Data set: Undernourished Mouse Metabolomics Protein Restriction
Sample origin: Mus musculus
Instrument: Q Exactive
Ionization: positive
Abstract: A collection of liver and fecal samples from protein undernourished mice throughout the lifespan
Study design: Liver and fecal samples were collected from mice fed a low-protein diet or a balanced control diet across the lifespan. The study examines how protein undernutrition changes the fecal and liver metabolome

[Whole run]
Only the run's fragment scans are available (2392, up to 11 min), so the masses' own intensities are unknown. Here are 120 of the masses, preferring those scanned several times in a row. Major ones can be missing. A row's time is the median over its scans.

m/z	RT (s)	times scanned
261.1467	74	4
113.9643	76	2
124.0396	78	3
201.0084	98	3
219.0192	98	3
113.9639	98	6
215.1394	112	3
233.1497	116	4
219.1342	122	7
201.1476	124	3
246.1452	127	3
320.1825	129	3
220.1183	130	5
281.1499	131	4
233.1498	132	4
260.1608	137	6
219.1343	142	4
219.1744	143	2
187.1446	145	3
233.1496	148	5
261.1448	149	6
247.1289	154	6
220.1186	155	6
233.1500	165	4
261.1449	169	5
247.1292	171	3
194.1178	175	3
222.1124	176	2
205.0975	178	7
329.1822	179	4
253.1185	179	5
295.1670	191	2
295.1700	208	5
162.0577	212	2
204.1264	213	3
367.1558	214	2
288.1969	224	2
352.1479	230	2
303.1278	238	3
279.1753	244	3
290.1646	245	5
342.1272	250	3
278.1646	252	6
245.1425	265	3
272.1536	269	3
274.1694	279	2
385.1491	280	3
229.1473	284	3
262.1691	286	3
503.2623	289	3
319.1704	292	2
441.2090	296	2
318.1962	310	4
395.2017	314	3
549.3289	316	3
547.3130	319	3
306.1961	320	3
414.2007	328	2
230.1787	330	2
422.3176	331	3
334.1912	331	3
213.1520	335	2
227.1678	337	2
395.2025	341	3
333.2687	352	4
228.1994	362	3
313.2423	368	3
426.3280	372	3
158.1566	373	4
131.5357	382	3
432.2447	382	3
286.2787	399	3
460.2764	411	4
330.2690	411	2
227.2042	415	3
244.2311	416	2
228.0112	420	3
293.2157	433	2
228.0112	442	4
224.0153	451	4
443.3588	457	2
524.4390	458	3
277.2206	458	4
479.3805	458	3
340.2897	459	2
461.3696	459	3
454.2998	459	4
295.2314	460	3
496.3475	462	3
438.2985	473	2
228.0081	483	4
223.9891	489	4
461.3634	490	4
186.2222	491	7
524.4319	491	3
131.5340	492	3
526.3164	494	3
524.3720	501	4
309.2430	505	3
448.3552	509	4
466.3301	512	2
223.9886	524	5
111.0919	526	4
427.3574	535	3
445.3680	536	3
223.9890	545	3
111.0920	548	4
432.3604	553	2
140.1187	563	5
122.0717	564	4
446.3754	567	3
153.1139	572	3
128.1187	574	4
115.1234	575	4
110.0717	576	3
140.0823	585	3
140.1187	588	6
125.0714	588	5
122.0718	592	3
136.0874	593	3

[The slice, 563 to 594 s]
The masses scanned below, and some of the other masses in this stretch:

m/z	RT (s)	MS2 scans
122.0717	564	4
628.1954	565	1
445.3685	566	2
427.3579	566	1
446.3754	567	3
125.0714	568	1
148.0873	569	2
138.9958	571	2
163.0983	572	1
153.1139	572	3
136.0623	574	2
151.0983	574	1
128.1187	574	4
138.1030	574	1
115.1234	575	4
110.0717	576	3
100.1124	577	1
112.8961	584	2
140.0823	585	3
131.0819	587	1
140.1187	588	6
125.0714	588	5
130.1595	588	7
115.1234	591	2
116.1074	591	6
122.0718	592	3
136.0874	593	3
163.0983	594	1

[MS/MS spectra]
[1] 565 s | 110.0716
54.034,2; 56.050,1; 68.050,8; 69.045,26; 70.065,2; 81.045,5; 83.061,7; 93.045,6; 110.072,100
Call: Composition C5H8N3+; not identified further.
Fragment ions: 54.034 = C3H4N+ (loss of C2H4N2); 56.050 = C3H6N+ (loss of C2H2N2); 68.050 = C4H6N+ (loss of CH2N2); 69.045 = C3H5N2+ (loss of C2H3N); 70.065 = C4H8N+ (loss of CN2); 81.045 = C4H5N2+ (loss of CH3N); 83.061 = C4H7N2+ (loss of HCN); 93.045 = C5H5N2+ (loss of NH3); 110.072 = precursor

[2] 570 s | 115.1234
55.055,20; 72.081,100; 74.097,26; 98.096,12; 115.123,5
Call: Likely formula C6H14N2 ([M+H]+, ion C6H15N2+).
Fragment ions: 55.055 = C4H7+ (loss of C2H8N2); 72.081 = C4H10N+ (loss of C2H5N); 74.097 = C4H12N+ (loss of C2H3N); 98.096 = C6H12N+ (loss of NH3); 115.123 = precursor

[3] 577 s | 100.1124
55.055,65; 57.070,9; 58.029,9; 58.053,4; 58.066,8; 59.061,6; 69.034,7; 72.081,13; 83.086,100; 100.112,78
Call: Composition C6H14N+; not identified further. Class: Organonitrogen compounds.
Fragment ions: 55.055 = C4H7+ (loss of C2H7N); 57.070 = C4H9+ (loss of C2H5N); 58.066 = C3H8N+ (loss of C3H6); 72.081 = C4H10N+ (loss of C2H4); 83.086 = C6H11+ (loss of NH3); 100.112 = precursor

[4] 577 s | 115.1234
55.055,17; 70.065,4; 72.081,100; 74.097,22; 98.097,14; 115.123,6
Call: Likely formula C6H14N2 ([M+H]+, ion C6H15N2+).
Fragment ions: 55.055 = C4H7+ (loss of C2H8N2); 70.065 = C4H8N+ (loss of C2H7N); 72.081 = C4H10N+ (loss of C2H5N); 74.097 = C4H12N+ (loss of C2H3N); 98.097 = C6H12N+ (loss of NH3); 115.123 = precursor

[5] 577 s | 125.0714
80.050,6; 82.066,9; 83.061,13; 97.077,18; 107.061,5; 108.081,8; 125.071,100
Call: Likely formula C6H8N2O ([M+H]+, ion C6H9N2O+).
Ranked candidates for C6H8N2O [M+H]+: 4,6-dimethyl-1H-pyrimidin-2-one, Cc1cc(C)[nH]c(=O)n1 0.07; 6-methyl-2-methylidene-1H-pyrimidin-4-one, C=C1NC(=O)C=C(C)N1 0.06; other 0.87
Fragment ions: 80.050 = C5H6N+ (loss of CH3NO); 82.066 = C5H8N+ (loss of HNCO); 83.061 = C4H7N2+ (loss of C2H2O); 97.077 = C5H9N2+ (loss of CO); 107.061 = C6H7N2+ (loss of H2O); 125.071 = precursor

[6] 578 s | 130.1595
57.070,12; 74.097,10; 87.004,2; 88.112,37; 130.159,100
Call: Composition C8H20N+; not identified further. Class: Organonitrogen compounds.
Fragment ions: 57.070 = C4H9+ (loss of C4H11N); 74.097 = C4H12N+ (loss of C4H8); 88.112 = C5H14N+ (loss of C3H6); 130.159 = precursor

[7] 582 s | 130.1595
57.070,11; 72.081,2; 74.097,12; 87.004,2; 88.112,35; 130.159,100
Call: Composition C8H20N+; not identified further. Class: Organonitrogen compounds.
Fragment ions: 57.070 = C4H9+ (loss of C4H11N); 72.081 = C4H10N+ (loss of C4H10); 74.097 = C4H12N+ (loss of C4H8); 88.112 = C5H14N+ (loss of C3H6); 130.159 = precursor

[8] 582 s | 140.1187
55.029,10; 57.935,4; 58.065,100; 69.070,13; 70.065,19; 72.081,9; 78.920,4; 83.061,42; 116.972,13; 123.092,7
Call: Likely formula C7H13N3 ([M+H]+, ion C7H14N3+).
Ranked candidates for C7H13N3 [M+H]+: Triazabicyclodecene, C1CN=C2NCCCN2C1 0.23; other 0.77
Fragment ions: 55.029 = C2H3N2+ (loss of C5H11N); 58.065 = C3H8N+ (loss of C4H6N2); 69.070 = C5H9+ (loss of C2H5N3); 70.065 = C4H8N+ (loss of C3H6N2); 72.081 = C4H10N+ (loss of C3H4N2); 83.061 = C4H7N2+ (loss of C3H7N); 123.092 = C7H11N2+ (loss of NH3)

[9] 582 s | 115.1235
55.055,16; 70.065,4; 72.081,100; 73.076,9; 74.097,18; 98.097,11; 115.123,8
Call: Likely formula C6H14N2 ([M+H]+, ion C6H15N2+).
Fragment ions: 55.055 = C4H7+ (loss of C2H8N2); 70.065 = C4H8N+ (loss of C2H7N); 72.081 = C4H10N+ (loss of C2H5N); 73.076 = C3H9N2+ (loss of C3H6); 74.097 = C4H12N+ (loss of C2H3N); 98.097 = C6H12N+ (loss of NH3); 115.123 = precursor

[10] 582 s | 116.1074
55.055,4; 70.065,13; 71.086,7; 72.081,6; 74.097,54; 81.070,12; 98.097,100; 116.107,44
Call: Composition C6H14NO+; not identified further.
Fragment ions: 55.055 = C4H7+ (loss of C2H7NO); 70.065 = C4H8N+ (loss of C2H6O); 71.086 = C5H11+ (loss of CH3NO); 72.081 = C4H10N+ (loss of C2H4O); 74.097 = C4H12N+ (loss of C2H2O); 81.070 = C6H9+ (loss of H2O + NH3); 98.097 = C6H12N+ (loss of H2O); 116.107 = precursor

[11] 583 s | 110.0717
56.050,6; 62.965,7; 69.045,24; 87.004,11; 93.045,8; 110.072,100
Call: Composition C5H8N3+; not identified further.
Fragment ions: 56.050 = C3H6N+ (loss of C2H2N2); 69.045 = C3H5N2+ (loss of C2H3N); 93.045 = C5H5N2+ (loss of NH3); 110.072 = precursor

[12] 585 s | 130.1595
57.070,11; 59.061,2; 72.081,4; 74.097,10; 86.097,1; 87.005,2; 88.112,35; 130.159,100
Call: Composition C8H20N+; not identified further.
Fragment ions: 57.070 = C4H9+ (loss of C4H11N); 72.081 = C4H10N+ (loss of C4H10); 74.097 = C4H12N+ (loss of C4H8); 86.097 = C5H12N+ (loss of C3H8); 88.112 = C5H14N+ (loss of C3H6); 130.159 = precursor

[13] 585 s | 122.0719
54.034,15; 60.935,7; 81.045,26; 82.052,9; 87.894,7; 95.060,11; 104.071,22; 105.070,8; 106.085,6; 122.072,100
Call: Composition C6H8N3+; not identified further.
Fragment ions: 54.034 = C3H4N+ (loss of C3H4N2); 81.045 = C4H5N2+ (loss of C2H3N); 95.060 = C5H7N2+ (loss of HCN); 122.072 = precursor

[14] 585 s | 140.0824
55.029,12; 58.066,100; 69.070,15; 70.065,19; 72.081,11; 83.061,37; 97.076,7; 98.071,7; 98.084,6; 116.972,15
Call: Composition C6H10N3O+; not identified further.
Fragment ions: 55.029 = C2H3N2+ (loss of C4H7NO); 58.066 = C3H8N+ (loss of C3H2N2O); 69.070 = C5H9+ (loss of CHN3O); 70.065 = C4H8N+ (loss of C2H2N2O); 72.081 = C4H10N+ (loss of C2N2O); 83.061 = C4H7N2+ (loss of C2H3NO); 97.076 = C5H9N2+ (loss of HNCO); 98.071 = C4H8N3+ (loss of C2H2O)

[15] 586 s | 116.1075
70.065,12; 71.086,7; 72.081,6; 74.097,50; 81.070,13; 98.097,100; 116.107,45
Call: Composition C6H14NO+; not identified further.
Fragment ions: 70.065 = C4H8N+ (loss of C2H6O); 71.086 = C5H11+ (loss of CH3NO); 72.081 = C4H10N+ (loss of C2H4O); 74.097 = C4H12N+ (loss of C2H2O); 81.070 = C6H9+ (loss of H2O + NH3); 98.097 = C6H12N+ (loss of H2O); 116.107 = precursor

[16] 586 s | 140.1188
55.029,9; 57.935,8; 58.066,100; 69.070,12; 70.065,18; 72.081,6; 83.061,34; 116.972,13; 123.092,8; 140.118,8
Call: Likely formula C7H13N3 ([M+H]+, ion C7H14N3+).
Ranked candidates for C7H13N3 [M+H]+: Triazabicyclodecene, C1CN=C2NCCCN2C1 0.23; other 0.77
Fragment ions: 55.029 = C2H3N2+ (loss of C5H11N); 58.066 = C3H8N+ (loss of C4H6N2); 69.070 = C5H9+ (loss of C2H5N3); 70.065 = C4H8N+ (loss of C3H6N2); 72.081 = C4H10N+ (loss of C3H4N2); 83.061 = C4H7N2+ (loss of C3H7N); 123.092 = C7H11N2+ (loss of NH3); 140.118 = precursor

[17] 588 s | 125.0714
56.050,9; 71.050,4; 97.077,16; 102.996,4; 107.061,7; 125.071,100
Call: Likely formula C6H8N2O ([M+H]+, ion C6H9N2O+).
Ranked candidates for C6H8N2O [M+H]+: 1-ethenyl-3-methylimidazol-2-one, C=Cn1ccn(C)c1=O 0.12; 2-amino-3,4-dihydropyridine-3-carbaldehyde, NC1=NC=CCC1C=O 0.10; other 0.78
Fragment ions: 56.050 = C3H6N+ (loss of C3H3NO); 71.050 = C4H7O+ (loss of C2H2N2); 97.077 = C5H9N2+ (loss of CO); 107.061 = C6H7N2+ (loss of H2O); 125.071 = precursor

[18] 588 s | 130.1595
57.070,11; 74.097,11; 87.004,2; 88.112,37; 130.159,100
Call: Composition C8H20N+; not identified further. Class: Organonitrogen compounds.
Fragment ions: 57.070 = C4H9+ (loss of C4H11N); 74.097 = C4H12N+ (loss of C4H8); 88.112 = C5H14N+ (loss of C3H6); 130.159 = precursor

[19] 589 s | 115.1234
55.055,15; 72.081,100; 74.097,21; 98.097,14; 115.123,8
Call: Likely formula C6H14N2 ([M+H]+, ion C6H15N2+).
Fragment ions: 55.055 = C4H7+ (loss of C2H8N2); 72.081 = C4H10N+ (loss of C2H5N); 74.097 = C4H12N+ (loss of C2H3N); 98.097 = C6H12N+ (loss of NH3); 115.123 = precursor

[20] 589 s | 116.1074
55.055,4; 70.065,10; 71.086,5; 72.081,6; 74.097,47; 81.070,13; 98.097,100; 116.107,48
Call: Composition C6H14NO+; not identified further.
Fragment ions: 55.055 = C4H7+ (loss of C2H7NO); 70.065 = C4H8N+ (loss of C2H6O); 71.086 = C5H11+ (loss of CH3NO); 72.081 = C4H10N+ (loss of C2H4O); 74.097 = C4H12N+ (loss of C2H2O); 81.070 = C6H9+ (loss of H2O + NH3); 98.097 = C6H12N+ (loss of H2O); 116.107 = precursor

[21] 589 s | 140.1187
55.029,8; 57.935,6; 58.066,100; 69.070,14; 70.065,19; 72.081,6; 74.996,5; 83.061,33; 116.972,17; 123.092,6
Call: Likely formula C7H13N3 ([M+H]+, ion C7H14N3+).
Ranked candidates for C7H13N3 [M+H]+: Triazabicyclodecene, C1CN=C2NCCCN2C1 0.23; other 0.77
Fragment ions: 55.029 = C2H3N2+ (loss of C5H11N); 58.066 = C3H8N+ (loss of C4H6N2); 69.070 = C5H9+ (loss of C2H5N3); 70.065 = C4H8N+ (loss of C3H6N2); 72.081 = C4H10N+ (loss of C3H4N2); 83.061 = C4H7N2+ (loss of C3H7N); 123.092 = C7H11N2+ (loss of NH3)

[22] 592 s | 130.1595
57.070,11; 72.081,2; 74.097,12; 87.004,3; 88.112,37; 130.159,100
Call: Composition C8H20N+; not identified further.
Fragment ions: 57.070 = C4H9+ (loss of C4H11N); 72.081 = C4H10N+ (loss of C4H10); 74.097 = C4H12N+ (loss of C4H8); 88.112 = C5H14N+ (loss of C3H6); 130.159 = precursor

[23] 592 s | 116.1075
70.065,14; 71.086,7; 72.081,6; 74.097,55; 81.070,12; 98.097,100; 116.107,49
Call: Composition C6H14NO+; not identified further.
Fragment ions: 70.065 = C4H8N+ (loss of C2H6O); 71.086 = C5H11+ (loss of CH3NO); 72.081 = C4H10N+ (loss of C2H4O); 74.097 = C4H12N+ (loss of C2H2O); 81.070 = C6H9+ (loss of H2O + NH3); 98.097 = C6H12N+ (loss of H2O); 116.107 = precursor

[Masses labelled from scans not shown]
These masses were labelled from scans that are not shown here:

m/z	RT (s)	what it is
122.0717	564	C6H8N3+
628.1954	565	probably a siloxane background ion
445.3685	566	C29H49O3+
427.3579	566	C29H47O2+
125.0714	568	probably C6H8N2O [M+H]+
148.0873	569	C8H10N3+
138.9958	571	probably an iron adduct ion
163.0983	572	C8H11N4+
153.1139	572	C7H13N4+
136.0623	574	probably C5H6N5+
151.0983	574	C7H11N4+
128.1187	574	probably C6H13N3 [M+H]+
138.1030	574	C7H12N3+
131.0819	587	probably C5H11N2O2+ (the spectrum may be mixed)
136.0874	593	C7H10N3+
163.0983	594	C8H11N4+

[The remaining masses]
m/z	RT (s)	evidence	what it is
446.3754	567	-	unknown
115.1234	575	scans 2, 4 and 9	probably C6H14N2 [M+H]+
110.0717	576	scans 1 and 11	C5H8N3+
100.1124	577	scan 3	C6H14N+
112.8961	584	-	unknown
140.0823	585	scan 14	C6H10N3O+
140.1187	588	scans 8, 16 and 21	probably C7H13N3 [M+H]+
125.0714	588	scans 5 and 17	probably C6H8N2O [M+H]+
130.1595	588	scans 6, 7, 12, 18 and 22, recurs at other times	C8H20N+ (perhaps background, or a peak's tail)
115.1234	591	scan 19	probably C6H14N2 [M+H]+
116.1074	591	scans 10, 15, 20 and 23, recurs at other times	C6H14NO+ (perhaps background, or a peak's tail)
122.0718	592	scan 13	C6H8N3+